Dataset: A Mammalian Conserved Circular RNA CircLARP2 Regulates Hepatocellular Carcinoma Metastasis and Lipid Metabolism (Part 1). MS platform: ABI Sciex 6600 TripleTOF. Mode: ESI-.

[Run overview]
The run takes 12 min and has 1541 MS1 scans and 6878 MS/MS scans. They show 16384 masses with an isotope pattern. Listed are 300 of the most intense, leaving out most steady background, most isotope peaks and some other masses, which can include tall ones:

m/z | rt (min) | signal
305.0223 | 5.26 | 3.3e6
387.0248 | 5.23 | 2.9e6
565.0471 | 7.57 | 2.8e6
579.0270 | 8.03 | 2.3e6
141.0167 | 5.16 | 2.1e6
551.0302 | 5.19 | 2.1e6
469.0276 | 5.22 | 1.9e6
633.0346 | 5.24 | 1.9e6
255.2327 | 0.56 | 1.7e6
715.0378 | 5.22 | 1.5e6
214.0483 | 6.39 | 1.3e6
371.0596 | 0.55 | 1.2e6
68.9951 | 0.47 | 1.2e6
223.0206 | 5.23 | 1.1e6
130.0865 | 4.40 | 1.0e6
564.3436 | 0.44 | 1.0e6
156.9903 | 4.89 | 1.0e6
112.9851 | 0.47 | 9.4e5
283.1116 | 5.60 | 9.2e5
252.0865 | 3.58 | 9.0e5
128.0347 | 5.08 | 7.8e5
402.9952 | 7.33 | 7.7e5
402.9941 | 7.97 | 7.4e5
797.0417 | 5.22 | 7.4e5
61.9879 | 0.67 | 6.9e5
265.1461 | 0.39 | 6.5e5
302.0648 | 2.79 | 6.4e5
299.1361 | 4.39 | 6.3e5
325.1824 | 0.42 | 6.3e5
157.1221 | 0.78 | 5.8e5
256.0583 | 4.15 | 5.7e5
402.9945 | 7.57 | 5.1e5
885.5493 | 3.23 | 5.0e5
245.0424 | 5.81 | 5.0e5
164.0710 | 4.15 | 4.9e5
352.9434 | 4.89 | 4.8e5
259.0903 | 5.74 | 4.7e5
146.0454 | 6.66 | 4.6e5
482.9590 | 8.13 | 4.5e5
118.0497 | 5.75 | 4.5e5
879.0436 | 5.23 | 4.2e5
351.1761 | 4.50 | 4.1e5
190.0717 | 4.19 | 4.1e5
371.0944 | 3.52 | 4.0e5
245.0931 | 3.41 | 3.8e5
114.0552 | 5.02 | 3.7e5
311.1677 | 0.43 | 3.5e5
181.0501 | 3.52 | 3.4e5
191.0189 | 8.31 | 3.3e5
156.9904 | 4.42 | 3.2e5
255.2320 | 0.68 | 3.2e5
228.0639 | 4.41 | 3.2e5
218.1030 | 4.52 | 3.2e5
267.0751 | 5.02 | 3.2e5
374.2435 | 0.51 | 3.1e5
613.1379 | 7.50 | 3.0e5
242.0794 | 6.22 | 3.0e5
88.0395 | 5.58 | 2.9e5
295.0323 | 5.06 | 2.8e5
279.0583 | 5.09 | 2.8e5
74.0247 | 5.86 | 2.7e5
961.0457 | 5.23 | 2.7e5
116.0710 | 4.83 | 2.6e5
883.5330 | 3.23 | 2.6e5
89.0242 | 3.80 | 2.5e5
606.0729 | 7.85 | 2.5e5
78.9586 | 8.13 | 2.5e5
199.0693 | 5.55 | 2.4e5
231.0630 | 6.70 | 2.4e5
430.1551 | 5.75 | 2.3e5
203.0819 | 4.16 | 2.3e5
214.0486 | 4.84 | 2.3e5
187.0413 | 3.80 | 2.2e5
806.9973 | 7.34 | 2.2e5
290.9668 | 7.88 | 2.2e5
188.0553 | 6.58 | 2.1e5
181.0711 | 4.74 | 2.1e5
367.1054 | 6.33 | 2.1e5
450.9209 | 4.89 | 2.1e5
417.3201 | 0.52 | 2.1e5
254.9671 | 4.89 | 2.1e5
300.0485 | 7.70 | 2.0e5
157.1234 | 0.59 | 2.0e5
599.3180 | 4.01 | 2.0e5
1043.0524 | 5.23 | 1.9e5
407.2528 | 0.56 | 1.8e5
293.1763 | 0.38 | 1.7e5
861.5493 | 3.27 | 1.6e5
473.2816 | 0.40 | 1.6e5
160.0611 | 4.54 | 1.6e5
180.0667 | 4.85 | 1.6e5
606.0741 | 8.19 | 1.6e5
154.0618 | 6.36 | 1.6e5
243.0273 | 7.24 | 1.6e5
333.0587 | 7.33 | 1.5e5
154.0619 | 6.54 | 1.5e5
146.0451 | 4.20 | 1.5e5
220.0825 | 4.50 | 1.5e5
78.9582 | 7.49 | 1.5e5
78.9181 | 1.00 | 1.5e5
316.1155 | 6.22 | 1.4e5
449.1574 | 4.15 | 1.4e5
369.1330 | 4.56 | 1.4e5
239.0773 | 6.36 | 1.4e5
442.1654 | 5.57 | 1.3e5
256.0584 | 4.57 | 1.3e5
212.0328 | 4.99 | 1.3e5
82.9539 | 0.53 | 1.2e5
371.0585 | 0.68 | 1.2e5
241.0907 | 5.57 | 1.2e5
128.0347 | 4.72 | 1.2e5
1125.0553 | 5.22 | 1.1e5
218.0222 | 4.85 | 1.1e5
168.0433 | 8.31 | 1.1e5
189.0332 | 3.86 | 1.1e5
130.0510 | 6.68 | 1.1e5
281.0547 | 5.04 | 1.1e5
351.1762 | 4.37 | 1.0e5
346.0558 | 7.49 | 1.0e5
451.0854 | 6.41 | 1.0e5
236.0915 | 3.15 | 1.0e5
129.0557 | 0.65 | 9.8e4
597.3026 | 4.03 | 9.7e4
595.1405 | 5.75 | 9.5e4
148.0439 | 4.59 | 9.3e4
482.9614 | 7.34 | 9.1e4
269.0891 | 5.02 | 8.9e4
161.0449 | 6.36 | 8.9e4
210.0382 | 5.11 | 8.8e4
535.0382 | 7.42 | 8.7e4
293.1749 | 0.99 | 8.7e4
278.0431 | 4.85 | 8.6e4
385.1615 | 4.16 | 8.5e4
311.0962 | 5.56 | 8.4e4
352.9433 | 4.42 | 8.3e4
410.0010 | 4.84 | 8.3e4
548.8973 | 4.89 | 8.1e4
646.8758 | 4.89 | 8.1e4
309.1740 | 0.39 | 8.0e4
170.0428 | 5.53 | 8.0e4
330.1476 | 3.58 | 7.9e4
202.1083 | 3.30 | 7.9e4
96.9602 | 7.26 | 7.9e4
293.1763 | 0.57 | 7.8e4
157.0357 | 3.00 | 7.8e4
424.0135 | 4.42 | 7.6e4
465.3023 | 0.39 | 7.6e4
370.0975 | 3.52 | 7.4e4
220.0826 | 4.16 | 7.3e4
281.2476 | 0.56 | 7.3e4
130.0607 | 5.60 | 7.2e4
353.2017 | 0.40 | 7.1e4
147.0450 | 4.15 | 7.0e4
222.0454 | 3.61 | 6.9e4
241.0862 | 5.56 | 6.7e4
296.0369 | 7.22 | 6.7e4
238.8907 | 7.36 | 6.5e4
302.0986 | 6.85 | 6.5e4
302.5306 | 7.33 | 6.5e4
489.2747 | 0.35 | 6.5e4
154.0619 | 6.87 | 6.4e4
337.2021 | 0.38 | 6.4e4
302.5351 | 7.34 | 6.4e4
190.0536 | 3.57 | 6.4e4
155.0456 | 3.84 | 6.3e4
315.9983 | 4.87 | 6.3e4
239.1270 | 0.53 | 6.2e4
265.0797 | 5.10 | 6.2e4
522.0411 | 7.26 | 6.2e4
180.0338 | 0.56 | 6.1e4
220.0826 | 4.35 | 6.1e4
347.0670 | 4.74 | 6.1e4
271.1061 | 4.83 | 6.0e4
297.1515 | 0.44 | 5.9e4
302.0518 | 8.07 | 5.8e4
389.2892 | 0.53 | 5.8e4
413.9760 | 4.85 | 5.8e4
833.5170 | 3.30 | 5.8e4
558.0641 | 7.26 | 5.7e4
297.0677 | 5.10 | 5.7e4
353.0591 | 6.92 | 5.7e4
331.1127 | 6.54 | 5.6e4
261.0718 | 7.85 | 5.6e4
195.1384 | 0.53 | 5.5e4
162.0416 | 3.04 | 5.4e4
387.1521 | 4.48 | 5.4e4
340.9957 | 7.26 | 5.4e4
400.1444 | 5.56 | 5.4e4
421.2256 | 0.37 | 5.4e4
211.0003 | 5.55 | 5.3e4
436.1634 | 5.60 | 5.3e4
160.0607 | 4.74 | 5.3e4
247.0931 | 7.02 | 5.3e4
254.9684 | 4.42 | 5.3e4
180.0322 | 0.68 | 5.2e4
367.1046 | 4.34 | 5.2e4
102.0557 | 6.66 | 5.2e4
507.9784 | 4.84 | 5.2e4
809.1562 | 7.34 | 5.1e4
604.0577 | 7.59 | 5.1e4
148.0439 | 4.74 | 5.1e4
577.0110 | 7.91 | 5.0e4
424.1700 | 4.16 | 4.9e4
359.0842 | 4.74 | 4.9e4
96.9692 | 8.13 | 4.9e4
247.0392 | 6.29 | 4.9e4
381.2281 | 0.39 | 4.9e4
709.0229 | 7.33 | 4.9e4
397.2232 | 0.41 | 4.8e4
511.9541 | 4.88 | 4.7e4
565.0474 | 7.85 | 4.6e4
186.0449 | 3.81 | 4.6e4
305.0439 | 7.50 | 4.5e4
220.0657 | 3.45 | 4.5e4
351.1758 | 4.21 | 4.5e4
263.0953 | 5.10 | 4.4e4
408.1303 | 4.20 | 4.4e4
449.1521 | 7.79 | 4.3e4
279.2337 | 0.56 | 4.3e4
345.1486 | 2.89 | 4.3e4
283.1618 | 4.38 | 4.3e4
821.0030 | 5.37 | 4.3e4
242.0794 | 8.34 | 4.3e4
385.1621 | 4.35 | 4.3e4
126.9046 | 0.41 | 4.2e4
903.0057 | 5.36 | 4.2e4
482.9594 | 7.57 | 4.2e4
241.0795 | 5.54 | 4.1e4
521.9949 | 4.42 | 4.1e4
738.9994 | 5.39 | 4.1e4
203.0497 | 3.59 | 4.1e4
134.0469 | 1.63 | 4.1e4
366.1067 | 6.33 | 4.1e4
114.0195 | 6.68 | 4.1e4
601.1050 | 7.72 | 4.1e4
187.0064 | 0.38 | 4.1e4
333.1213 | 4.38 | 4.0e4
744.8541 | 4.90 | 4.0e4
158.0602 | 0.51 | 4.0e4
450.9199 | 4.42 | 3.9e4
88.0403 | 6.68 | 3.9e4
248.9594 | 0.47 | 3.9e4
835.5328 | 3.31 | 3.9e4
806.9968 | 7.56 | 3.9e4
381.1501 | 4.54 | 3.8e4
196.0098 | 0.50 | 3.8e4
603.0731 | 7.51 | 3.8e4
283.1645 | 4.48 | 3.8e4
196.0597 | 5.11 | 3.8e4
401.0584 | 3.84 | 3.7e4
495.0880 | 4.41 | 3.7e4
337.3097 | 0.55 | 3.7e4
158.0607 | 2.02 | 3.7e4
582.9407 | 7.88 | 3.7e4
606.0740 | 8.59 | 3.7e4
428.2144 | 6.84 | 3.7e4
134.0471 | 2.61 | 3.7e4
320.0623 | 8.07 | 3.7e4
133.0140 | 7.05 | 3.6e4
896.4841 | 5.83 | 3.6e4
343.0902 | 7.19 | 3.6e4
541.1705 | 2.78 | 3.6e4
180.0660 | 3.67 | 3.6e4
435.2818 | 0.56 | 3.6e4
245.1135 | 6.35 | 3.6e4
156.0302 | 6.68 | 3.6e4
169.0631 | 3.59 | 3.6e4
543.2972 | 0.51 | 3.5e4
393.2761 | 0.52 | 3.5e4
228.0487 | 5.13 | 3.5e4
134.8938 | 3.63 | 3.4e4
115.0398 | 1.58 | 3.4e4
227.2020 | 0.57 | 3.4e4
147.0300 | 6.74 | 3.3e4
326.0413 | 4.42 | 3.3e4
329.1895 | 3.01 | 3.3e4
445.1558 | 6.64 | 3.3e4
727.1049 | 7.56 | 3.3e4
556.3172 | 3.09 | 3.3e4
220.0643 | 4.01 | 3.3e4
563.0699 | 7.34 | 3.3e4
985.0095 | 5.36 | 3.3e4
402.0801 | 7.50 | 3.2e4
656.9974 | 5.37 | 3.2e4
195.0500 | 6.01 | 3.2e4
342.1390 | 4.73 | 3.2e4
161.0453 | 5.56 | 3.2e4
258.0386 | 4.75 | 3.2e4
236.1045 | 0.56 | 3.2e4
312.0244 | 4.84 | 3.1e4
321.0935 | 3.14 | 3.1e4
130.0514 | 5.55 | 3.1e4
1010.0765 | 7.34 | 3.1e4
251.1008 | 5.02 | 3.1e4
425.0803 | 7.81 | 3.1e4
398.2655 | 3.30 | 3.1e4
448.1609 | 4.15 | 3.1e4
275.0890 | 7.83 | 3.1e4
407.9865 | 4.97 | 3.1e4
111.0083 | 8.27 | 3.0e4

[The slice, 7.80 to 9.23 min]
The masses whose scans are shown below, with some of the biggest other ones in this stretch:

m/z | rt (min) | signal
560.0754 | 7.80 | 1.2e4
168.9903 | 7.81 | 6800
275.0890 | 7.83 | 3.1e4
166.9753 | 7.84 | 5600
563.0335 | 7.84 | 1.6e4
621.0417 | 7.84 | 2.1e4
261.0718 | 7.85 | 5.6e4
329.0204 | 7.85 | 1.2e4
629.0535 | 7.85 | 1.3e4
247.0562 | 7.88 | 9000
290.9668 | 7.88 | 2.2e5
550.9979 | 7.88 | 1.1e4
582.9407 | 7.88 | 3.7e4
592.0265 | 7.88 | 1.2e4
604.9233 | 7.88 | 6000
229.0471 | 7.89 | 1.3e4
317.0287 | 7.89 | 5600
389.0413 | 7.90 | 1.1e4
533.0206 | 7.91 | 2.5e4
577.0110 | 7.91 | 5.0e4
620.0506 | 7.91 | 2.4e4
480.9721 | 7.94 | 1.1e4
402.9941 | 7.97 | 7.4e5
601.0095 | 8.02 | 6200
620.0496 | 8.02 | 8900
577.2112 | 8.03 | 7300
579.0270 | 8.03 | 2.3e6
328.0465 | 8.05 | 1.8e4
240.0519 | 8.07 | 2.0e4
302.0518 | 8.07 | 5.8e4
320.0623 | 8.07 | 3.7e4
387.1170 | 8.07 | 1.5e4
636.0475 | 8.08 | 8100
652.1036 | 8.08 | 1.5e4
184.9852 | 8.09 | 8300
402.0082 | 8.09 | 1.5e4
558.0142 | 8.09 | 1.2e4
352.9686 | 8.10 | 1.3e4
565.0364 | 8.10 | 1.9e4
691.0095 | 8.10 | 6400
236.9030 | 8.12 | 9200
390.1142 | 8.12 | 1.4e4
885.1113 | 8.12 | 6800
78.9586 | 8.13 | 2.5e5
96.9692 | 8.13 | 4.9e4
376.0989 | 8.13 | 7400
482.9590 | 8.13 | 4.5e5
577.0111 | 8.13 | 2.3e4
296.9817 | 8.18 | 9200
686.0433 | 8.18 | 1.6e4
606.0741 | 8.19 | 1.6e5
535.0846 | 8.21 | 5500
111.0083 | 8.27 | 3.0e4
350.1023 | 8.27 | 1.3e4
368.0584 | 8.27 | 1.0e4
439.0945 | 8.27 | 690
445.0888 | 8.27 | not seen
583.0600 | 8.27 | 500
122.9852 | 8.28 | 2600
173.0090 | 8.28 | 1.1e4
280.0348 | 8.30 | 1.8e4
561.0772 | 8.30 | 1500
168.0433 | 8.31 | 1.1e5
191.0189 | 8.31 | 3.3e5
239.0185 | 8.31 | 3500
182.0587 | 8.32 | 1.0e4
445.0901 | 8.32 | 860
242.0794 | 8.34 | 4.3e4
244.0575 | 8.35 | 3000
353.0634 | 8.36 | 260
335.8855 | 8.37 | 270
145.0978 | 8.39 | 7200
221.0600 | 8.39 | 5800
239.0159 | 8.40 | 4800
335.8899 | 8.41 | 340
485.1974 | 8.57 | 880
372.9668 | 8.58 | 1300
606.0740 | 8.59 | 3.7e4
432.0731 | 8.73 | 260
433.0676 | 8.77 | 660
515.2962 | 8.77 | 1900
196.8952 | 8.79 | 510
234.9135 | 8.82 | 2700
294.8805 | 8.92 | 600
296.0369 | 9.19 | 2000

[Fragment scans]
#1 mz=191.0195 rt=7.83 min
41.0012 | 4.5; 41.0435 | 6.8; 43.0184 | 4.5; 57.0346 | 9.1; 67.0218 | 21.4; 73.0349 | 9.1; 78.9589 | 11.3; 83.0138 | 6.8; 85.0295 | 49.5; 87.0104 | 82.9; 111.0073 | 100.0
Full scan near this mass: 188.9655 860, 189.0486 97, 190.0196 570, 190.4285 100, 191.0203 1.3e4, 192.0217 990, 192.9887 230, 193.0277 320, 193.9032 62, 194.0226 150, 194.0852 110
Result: Neutral formula C6H8O7 ([M-H]-); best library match Citric acid, SMILES C(O)(CC(=O)O)(CC(=O)O)C(=O)O. (Carboxylic acids and derivatives).
Fragment ions: 111.0073: C5H3O3- (CH4O4 lost) | 85.0295: C4H5O2- | 57.0346: C3H5O-

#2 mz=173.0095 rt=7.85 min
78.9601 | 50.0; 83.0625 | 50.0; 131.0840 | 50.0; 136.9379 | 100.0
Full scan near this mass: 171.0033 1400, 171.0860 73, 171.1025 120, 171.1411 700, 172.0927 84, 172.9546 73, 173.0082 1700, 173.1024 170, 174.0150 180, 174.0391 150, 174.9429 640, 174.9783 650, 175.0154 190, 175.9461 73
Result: Composition C6H5O6-; not identified further. Another ion of the same compound would help confirm this. Some main peaks are unassigned, so the spectrum may be mixed.

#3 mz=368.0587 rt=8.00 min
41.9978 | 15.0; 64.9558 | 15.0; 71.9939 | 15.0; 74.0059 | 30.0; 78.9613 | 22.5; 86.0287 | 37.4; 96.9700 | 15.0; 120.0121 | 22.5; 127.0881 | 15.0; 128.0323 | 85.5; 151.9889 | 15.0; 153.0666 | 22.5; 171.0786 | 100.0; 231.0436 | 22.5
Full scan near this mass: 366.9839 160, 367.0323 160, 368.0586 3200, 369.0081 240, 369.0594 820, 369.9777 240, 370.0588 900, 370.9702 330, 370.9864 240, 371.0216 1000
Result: Tentatively NC(CCC(=O)NC(CSSCC(N)C(=O)O)C(=O)O)C(=O)O (C11H19N3O7S2, [M-H]-). (p = 0.62). Likely class: Carboxylic acids and derivatives.
Chance of each structure for C11H19N3O7S2 [M-H]-: NC(CCC(=O)NC(CSSCC(N)C(=O)O)C(=O)O)C(=O)O 0.62 | gamma-glutamylcystine, NC(CCC(=O)C(SSCC(N)C(=O)O)C(N)C(=O)O)C(=O)O 0.05 | none of these 0.33
Fragment ions: 231.0436: C8H11N2O4S- | 171.0786: C7H11N2O3- | 153.0666: C7H9N2O2- | 127.0881: C6H11N2O- | 120.0121: C3H6NO2S- | 74.0059: C2H4NS- | 41.9978: CNO-

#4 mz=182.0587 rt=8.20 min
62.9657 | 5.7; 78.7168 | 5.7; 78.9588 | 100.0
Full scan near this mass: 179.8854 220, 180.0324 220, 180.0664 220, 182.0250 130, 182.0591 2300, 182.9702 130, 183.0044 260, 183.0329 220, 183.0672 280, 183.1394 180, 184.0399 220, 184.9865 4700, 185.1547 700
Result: Ion C5H13NO4P-, likely [M-H]- of C5H14NO4P; structure open. (p = 0.98).
Chance of each structure for C5H14NO4P [M-H]-: 2-(propylamino)ethyl dihydrogen phosphate, CCCNCCOP(=O)(O)O (in silico) 0.07 | Phosphocholine, C[N+](C)(C)CCOP(=O)([O-])O 0.06 | none of these 0.87
Fragment ions: 78.9588: O3P-

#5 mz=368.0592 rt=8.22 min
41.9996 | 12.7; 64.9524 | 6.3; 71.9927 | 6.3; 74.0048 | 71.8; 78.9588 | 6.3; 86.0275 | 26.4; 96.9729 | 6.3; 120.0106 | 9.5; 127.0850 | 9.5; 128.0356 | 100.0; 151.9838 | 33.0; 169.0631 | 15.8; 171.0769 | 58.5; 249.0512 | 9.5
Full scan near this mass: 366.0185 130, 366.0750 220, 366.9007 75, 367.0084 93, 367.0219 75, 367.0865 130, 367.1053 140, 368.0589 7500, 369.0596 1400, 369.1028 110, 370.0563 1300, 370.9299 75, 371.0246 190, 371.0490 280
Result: Tentatively NC(CCC(=O)NC(CSSCC(N)C(=O)O)C(=O)O)C(=O)O (C11H19N3O7S2, [M-H]-). (p = 0.63). Likely class: Carboxylic acids and derivatives.
Chance of each structure for C11H19N3O7S2 [M-H]-: NC(CCC(=O)NC(CSSCC(N)C(=O)O)C(=O)O)C(=O)O 0.63 | gamma-glutamylcystine, NC(CCC(=O)C(SSCC(N)C(=O)O)C(N)C(=O)O)C(=O)O 0.05 | none of these 0.32
Fragment ions: 249.0512: C11H9N2O5- | 171.0769: C7H11N2O3- | 169.0631: C7H9N2O3- | 128.0356: C5H6NO3- | 71.9927: C2H2NS- | 64.9524: HS2- | 41.9996: CNO-

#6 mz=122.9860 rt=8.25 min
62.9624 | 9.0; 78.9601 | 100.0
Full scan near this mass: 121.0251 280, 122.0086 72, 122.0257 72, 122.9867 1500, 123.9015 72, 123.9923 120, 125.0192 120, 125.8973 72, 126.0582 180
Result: Ion C2H4O4P-, likely [M-H]- of C2H5O4P; structure open. (p = 0.98).
Chance of each structure for C2H5O4P [M-H]-: 1-hydroxyethenylphosphonic acid, C=C(O)P(=O)(O)O 0.18 | phosphonoacetaldehyde, O=CCP(=O)(O)O 0.18 | oxiran-2-ylphosphonic acid, O=P(O)(O)C1CO1 0.10 | none of these 0.54
Fragment ions: 78.9601: O3P- (C2H4O lost)

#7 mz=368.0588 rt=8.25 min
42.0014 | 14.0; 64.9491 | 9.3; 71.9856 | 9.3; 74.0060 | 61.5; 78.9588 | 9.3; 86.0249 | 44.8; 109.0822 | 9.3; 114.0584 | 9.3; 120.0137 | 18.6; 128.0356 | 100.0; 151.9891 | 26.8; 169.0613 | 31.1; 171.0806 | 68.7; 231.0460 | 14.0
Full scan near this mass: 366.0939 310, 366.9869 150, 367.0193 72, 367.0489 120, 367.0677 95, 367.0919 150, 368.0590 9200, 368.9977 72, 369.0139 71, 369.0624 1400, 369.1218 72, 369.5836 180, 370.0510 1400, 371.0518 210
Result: Tentatively NC(CCC(=O)NC(CSSCC(N)C(=O)O)C(=O)O)C(=O)O (C11H19N3O7S2, [M-H]-). (p = 0.63). Likely class: Carboxylic acids and derivatives.
Chance of each structure for C11H19N3O7S2 [M-H]-: NC(CCC(=O)NC(CSSCC(N)C(=O)O)C(=O)O)C(=O)O 0.63 | gamma-glutamylcystine, NC(CCC(=O)C(SSCC(N)C(=O)O)C(N)C(=O)O)C(=O)O 0.05 | none of these 0.32
Fragment ions: 169.0613: C7H9N2O3- | 128.0356: C5H6NO3- | 120.0137: C3H6NO2S- | 86.0249: C3H4NO2- | 74.0060: C2H4NS-

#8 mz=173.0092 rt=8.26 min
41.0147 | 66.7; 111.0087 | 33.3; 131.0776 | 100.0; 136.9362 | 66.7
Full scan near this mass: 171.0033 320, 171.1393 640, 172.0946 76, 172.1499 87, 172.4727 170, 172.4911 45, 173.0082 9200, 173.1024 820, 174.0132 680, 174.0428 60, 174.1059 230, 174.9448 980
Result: Best ion formula, uncertain: C6H5O6-. Some main peaks are unassigned, so the spectrum may be mixed.

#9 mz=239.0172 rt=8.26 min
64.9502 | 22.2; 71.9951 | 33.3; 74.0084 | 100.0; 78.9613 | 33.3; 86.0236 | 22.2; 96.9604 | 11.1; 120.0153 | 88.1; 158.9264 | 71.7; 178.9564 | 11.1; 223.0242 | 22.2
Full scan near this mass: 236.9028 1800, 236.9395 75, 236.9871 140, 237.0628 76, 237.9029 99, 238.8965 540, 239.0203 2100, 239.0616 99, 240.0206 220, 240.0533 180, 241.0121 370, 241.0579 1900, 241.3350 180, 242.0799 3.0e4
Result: [M-H]- of C6H12N2O4S2, probably Cystine, NC(CSSCC(N)C(=O)O)C(=O)O. Some main peaks are unassigned, so the spectrum may be mixed.

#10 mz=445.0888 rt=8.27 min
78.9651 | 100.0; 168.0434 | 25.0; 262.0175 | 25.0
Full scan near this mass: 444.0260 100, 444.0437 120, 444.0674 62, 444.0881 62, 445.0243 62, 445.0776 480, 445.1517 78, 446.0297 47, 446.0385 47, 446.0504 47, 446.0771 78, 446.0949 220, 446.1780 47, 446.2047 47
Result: Likely inorganic or metal-containing ion. This scan alone may not settle the call. (p = 0.72)

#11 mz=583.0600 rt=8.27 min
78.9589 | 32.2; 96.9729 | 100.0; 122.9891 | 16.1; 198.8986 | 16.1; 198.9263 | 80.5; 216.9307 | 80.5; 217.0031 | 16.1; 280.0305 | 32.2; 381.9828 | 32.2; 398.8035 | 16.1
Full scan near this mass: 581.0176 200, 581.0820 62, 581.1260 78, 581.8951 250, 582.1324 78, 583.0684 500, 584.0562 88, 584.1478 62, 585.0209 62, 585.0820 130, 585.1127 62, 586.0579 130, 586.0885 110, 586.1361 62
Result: Likely inorganic or metal-containing ion. (p = 0.65)

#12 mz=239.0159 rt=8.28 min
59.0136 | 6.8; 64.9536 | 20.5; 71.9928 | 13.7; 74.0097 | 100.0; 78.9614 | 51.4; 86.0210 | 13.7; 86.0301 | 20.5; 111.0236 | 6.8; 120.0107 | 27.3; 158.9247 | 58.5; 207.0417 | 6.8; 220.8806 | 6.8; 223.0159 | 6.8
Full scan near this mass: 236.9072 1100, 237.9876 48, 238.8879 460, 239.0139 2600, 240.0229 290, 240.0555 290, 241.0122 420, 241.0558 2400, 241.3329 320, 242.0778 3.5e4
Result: [M-H]- of C6H12N2O4S2, probably Cystine, NC(CSSCC(N)C(=O)O)C(=O)O. Some main peaks are unassigned, so the spectrum may be mixed.

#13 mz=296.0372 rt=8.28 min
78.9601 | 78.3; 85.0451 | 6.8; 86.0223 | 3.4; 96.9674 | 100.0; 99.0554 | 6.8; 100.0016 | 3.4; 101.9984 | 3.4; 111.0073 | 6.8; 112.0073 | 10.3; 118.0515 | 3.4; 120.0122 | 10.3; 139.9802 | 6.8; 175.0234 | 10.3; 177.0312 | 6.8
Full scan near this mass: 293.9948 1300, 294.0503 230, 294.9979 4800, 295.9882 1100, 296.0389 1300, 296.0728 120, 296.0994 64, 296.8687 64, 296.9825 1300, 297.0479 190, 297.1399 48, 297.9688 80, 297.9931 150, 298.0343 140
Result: Likely inorganic or metal-containing ion. (p = 0.80)

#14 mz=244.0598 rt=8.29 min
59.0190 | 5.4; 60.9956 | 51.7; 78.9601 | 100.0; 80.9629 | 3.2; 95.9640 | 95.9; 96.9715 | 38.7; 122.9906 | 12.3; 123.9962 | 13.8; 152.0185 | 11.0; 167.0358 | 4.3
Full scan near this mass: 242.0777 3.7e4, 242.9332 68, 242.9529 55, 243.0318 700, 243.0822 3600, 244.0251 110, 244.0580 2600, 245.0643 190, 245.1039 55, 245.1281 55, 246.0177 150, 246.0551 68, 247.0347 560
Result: Best ion formula, uncertain: C6H15NO7P-. Another ion of the same compound would help confirm this. Some main peaks are unassigned, so the spectrum may be mixed.

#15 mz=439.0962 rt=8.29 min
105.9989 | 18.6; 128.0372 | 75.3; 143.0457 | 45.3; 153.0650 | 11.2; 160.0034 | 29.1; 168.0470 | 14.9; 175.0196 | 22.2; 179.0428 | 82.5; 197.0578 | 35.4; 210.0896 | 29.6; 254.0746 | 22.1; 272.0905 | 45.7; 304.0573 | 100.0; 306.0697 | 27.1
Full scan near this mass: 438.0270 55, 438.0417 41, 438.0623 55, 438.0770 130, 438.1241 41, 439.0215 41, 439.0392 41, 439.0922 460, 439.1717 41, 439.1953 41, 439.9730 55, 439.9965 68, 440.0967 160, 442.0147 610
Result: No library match. No confident formula.

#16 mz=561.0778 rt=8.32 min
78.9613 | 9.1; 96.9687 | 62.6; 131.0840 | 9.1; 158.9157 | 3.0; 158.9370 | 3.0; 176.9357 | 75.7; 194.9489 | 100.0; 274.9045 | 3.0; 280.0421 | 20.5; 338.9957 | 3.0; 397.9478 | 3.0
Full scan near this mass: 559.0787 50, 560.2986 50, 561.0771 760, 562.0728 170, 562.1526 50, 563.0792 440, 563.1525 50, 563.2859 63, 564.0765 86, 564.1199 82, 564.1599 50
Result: Likely inorganic or metal-containing ion. (p = 0.80)

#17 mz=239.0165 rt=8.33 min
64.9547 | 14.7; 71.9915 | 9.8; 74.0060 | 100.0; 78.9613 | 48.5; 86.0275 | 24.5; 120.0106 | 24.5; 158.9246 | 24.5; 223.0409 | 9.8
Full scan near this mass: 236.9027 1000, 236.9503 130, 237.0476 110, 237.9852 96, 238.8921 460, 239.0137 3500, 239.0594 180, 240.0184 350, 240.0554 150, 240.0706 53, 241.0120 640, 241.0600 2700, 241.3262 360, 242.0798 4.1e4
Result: [M-H]- of C6H12N2O4S2, probably Cystine, NC(CSSCC(N)C(=O)O)C(=O)O. (p = 0.80). Likely class: Carboxylic acids and derivatives.
Chance of each structure for C6H12N2O4S2 [M-H]-: Cystine, NC(CSSCC(N)C(=O)O)C(=O)O 0.80 | NC(CSSCC(N)C(=O)O)OC=O 0.03 | none of these 0.17
Fragment ions: 74.0060: C2H4NS- | 71.9915: C2H2NS-

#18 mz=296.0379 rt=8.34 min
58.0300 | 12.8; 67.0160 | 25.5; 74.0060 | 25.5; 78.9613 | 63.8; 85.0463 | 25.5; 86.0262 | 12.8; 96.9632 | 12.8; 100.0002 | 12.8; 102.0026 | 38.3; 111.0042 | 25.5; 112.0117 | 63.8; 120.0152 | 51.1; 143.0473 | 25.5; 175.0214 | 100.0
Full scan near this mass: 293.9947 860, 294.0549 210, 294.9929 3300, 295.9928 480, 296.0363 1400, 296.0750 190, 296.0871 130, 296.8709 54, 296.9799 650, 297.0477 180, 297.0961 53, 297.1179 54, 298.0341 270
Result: Best ion formula, uncertain: C8H14N3O5S2-.

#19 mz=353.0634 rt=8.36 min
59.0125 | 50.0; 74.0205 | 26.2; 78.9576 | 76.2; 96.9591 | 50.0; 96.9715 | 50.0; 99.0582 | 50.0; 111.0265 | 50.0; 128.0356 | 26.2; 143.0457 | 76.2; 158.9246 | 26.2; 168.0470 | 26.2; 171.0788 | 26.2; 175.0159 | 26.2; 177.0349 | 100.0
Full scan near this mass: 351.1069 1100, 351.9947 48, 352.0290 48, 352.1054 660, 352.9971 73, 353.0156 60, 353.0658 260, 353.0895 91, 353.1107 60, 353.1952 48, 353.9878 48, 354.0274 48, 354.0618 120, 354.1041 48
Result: Tentatively Cys-Gly disulfide, NC(CSSCC(N)C(=O)NCC(=O)O)C(=O)NCC(=O)O or a related isomer (C10H18N4O6S2, [M-H]-). This scan alone may not settle the call. (p = 0.63) The spectrum may be mixed.
Fragment ions: 177.0349: C5H9N2O3S- | 171.0788: C7H11N2O3- | 143.0457: C5H7N2O3- | 128.0356: C5H6NO3- | 111.0265: C6H7S- | 96.9591: HO4S-

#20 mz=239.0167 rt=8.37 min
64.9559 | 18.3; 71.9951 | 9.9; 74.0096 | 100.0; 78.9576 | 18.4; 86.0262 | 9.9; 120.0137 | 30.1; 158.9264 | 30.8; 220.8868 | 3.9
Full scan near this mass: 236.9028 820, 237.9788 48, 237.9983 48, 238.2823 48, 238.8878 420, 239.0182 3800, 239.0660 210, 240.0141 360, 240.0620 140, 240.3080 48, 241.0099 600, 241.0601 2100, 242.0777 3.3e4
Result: [M-H]- of C6H12N2O4S2, probably Cystine, NC(CSSCC(N)C(=O)O)C(=O)O. Some main peaks are unassigned, so the spectrum may be mixed.

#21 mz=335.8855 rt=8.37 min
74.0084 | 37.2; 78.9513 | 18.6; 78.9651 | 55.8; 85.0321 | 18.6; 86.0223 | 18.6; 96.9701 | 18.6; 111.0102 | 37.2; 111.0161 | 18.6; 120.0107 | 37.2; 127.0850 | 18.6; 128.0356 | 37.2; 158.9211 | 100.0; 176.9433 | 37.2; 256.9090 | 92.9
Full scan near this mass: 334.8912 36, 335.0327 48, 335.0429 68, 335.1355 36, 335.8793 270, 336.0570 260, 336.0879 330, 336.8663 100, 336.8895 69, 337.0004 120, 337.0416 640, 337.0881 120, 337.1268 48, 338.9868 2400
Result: Likely inorganic or metal-containing ion. (p = 0.80)

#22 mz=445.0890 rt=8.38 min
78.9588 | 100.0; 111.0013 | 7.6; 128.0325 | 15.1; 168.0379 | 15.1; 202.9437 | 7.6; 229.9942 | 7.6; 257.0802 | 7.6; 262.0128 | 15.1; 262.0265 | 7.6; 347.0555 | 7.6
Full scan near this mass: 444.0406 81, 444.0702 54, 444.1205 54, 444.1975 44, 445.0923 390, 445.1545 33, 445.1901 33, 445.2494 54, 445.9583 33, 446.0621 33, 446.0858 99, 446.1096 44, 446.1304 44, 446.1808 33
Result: Likely inorganic or metal-containing ion. This scan alone may not settle the call. (p = 0.77)

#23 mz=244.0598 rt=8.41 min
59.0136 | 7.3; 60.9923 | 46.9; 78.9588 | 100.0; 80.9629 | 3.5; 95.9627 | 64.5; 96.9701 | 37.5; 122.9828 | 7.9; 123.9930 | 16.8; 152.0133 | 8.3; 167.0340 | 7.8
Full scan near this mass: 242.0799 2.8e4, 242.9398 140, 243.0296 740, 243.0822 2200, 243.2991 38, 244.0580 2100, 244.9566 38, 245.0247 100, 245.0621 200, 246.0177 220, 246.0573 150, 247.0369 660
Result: Best ion formula, uncertain: C6H15NO7P-. Another ion of the same compound would help confirm this. (p = 0.61).
Fragment ions: 152.0133: C3H7NO4P- (C3H8O3 lost) | 96.9701: H2O4P- | 78.9588: O3P- | 60.9923: CHO3- | 59.0136: C2H3O2-

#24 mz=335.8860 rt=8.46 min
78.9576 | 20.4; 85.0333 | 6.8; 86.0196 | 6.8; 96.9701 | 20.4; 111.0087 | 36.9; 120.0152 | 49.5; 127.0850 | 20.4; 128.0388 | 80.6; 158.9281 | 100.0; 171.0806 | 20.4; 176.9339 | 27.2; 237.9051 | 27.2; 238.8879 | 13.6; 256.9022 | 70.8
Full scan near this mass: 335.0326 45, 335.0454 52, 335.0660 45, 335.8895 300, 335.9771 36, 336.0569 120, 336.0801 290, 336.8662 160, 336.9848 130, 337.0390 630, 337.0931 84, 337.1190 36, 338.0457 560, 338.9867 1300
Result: Likely inorganic or metal-containing ion. (p = 0.80)

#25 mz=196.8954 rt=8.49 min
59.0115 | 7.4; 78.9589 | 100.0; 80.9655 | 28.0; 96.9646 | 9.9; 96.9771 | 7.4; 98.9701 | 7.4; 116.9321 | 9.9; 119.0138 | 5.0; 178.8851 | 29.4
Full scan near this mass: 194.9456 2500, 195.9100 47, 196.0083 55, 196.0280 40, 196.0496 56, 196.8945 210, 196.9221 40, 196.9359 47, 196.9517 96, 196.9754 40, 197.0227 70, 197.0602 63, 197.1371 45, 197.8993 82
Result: Likely inorganic or metal-containing ion. (p = 0.80) The spectrum may be mixed.

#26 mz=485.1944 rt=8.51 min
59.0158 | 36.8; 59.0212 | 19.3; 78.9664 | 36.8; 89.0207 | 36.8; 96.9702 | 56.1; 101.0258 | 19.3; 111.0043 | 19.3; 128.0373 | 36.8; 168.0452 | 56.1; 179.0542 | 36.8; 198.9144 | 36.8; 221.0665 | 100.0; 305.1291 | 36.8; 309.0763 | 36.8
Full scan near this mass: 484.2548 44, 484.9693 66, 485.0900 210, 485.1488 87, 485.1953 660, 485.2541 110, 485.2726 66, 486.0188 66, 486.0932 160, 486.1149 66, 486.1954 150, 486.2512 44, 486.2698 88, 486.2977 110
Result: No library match. No confident formula. Mass differences fit C6H12O6 to 305.1291.

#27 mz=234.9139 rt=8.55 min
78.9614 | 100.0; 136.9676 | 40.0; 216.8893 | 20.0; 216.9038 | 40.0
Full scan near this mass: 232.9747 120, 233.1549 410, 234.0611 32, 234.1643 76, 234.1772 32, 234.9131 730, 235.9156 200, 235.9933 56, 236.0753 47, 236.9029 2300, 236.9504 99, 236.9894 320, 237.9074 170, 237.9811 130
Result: Likely inorganic or metal-containing ion. (p = 0.80)

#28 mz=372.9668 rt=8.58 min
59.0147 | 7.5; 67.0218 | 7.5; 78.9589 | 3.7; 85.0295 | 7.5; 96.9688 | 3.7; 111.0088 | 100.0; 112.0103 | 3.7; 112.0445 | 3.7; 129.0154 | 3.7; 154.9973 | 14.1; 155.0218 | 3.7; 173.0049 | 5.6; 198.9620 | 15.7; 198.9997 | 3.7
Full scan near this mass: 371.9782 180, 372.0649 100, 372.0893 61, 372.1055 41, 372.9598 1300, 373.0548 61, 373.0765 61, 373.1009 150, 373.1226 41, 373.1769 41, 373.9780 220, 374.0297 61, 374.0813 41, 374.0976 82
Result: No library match. No confident formula. Low-mass fragments fit 111.0088 C5H3O3-, 85.0295 C4H5O2-, 59.0147 C2H3O2-.

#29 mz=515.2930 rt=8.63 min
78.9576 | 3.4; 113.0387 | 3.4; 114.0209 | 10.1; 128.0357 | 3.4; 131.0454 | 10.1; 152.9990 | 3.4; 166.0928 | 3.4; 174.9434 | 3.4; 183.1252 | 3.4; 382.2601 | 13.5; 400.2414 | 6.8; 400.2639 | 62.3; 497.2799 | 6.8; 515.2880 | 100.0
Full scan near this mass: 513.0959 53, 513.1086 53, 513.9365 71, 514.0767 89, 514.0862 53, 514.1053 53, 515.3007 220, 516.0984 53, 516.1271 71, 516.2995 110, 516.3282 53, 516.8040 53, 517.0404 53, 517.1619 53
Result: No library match. Candidate ion formulas, none certain: C20H43N4O11-, score 0.11. Mass differences fit H2O to 497.2799. Low-mass fragments fit 114.0209 C4H4NO3-.

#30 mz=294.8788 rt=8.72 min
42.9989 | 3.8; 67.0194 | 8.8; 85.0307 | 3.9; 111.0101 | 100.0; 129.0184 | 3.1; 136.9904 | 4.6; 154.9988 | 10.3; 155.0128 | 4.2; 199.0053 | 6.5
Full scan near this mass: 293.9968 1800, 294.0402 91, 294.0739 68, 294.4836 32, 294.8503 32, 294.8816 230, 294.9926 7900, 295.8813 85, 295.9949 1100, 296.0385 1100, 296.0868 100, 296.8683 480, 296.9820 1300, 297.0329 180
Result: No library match. No confident formula. The spectrum may be mixed.

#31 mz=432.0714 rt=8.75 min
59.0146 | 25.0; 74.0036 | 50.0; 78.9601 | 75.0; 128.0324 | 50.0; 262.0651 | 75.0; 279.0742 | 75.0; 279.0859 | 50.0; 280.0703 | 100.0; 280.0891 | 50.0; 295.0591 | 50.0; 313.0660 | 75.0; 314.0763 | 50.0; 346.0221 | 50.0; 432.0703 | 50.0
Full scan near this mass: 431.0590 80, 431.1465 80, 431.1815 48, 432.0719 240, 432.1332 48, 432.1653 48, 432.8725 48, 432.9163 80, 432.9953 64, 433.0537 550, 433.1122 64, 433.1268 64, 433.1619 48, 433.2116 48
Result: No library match. No confident formula. Low-mass fragments fit 59.0146 C2H3O2-.

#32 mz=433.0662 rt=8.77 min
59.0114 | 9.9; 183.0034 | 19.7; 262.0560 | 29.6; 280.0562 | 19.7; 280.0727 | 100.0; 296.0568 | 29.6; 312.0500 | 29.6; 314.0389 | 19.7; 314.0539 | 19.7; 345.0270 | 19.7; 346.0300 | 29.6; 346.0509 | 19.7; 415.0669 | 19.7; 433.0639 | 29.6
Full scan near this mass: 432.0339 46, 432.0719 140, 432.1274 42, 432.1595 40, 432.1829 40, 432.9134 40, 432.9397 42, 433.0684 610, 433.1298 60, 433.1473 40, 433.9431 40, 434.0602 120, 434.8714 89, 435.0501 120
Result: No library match. Candidate ion formulas, none certain: C14H17N4O10S-, score 0.40.

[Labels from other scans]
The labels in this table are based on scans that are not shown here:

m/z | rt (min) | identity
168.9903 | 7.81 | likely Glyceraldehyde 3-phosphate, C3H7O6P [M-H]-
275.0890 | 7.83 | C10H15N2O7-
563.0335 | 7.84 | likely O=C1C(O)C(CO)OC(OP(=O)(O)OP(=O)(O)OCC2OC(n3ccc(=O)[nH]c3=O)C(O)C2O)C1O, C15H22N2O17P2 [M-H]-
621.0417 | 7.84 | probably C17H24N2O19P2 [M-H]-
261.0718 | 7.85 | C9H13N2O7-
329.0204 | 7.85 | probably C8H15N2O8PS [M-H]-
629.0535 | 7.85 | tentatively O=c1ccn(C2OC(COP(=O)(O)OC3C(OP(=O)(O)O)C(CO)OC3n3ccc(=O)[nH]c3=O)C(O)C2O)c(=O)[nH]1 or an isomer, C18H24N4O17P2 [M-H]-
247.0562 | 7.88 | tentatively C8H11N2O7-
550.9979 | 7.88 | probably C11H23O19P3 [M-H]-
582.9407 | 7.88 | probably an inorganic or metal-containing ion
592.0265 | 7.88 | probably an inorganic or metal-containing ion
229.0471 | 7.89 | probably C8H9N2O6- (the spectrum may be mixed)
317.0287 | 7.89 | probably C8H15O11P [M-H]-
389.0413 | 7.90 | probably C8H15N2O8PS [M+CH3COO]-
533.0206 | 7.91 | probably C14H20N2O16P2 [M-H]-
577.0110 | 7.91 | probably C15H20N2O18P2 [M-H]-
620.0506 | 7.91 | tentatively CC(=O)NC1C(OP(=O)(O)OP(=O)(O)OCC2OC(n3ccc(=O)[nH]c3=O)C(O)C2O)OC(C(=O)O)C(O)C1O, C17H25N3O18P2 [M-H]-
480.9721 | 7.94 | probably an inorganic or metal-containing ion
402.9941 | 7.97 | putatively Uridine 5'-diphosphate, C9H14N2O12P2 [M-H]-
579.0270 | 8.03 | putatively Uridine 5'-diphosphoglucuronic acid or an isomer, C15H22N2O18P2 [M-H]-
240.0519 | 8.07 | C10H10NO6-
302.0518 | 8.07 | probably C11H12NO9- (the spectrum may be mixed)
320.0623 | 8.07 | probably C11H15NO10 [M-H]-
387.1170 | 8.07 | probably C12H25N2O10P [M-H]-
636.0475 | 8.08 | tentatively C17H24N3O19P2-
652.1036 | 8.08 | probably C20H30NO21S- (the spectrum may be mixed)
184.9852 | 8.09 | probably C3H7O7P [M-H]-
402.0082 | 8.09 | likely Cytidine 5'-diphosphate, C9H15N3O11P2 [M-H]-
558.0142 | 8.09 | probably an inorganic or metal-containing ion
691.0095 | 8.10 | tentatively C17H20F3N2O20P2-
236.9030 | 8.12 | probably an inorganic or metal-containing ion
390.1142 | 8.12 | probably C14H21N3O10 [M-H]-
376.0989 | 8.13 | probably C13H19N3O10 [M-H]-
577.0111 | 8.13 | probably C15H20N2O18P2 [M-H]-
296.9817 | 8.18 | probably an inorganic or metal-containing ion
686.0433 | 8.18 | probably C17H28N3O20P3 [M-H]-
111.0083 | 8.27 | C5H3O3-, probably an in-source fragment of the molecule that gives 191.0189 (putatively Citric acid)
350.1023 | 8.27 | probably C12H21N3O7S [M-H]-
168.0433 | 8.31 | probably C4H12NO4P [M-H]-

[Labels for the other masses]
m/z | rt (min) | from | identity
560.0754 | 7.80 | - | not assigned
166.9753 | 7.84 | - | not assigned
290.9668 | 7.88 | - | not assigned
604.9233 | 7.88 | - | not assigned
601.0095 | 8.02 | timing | probably [M+Na-2H]- of the molecule that gives 579.0270 (putatively Uridine 5'-diphosphoglucuronic acid or an isomer)
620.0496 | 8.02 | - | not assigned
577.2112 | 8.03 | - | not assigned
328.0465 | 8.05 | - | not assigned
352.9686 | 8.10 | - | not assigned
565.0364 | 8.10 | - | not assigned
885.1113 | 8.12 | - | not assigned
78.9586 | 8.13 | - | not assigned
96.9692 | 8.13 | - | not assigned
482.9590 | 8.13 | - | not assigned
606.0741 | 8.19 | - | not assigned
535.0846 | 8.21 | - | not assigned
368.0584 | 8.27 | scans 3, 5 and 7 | tentatively NC(CCC(=O)NC(CSSCC(N)C(=O)O)C(=O)O)C(=O)O, C11H19N3O7S2 [M-H]-
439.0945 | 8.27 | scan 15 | not assigned
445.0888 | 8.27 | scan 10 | probably an inorganic or metal-containing ion (not in the survey scan, so doubtful)
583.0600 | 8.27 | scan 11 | probably an inorganic or metal-containing ion
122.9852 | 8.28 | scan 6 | probably C2H5O4P [M-H]-
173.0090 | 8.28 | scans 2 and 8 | probably C6H5O6- (the spectrum may be mixed)
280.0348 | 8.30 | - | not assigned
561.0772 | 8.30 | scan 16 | probably an inorganic or metal-containing ion
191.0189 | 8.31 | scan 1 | putatively Citric acid, C6H8O7 [M-H]-
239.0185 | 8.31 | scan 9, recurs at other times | likely Cystine, C6H12N2O4S2 [M-H]- (the spectrum may be mixed) (perhaps background, or a peak's tail)
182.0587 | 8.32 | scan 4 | probably C5H14NO4P [M-H]-
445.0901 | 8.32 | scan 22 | probably an inorganic or metal-containing ion
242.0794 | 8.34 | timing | probably [M+CH3COO]- of the molecule that gives 182.0587 (C5H14NO4P)
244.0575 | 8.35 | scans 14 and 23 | tentatively C6H15NO7P- (the spectrum may be mixed)
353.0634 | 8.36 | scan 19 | tentatively Cys-Gly disulfide or an isomer, C10H18N4O6S2 [M-H]- (the spectrum may be mixed)
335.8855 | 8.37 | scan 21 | probably an inorganic or metal-containing ion
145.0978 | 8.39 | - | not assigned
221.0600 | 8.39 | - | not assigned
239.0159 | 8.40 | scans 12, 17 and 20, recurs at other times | likely Cystine, C6H12N2O4S2 [M-H]- (the spectrum may be mixed) (perhaps background, or a peak's tail)
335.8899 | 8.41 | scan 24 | probably an inorganic or metal-containing ion
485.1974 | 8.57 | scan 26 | not assigned
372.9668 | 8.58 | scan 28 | not assigned
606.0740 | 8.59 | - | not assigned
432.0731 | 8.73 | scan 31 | not assigned
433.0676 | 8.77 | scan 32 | not assigned
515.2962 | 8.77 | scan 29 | not assigned
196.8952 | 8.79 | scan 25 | probably an inorganic or metal-containing ion
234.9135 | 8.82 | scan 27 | probably an inorganic or metal-containing ion
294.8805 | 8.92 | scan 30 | not assigned
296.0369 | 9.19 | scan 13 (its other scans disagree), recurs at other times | probably an inorganic or metal-containing ion (perhaps background, or a peak's tail)

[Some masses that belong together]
- At 8.03 min, 2 masses probably come from one molecule, putatively Uridine 5'-diphosphoglucuronic acid or an isomer (C15H22N2O18P2): 579.0270 [M-H]- and 601.0095 [M+Na-2H]-.
- At 8.31 min, 2 masses probably come from one molecule, putatively Citric acid (C6H8O7): 191.0189 [M-H]- and 111.0083 fragment.
- At 8.32 min, 2 masses probably come from one molecule, C5H14NO4P: 182.0587 [M-H]- and 242.0794 [M+CH3COO]-.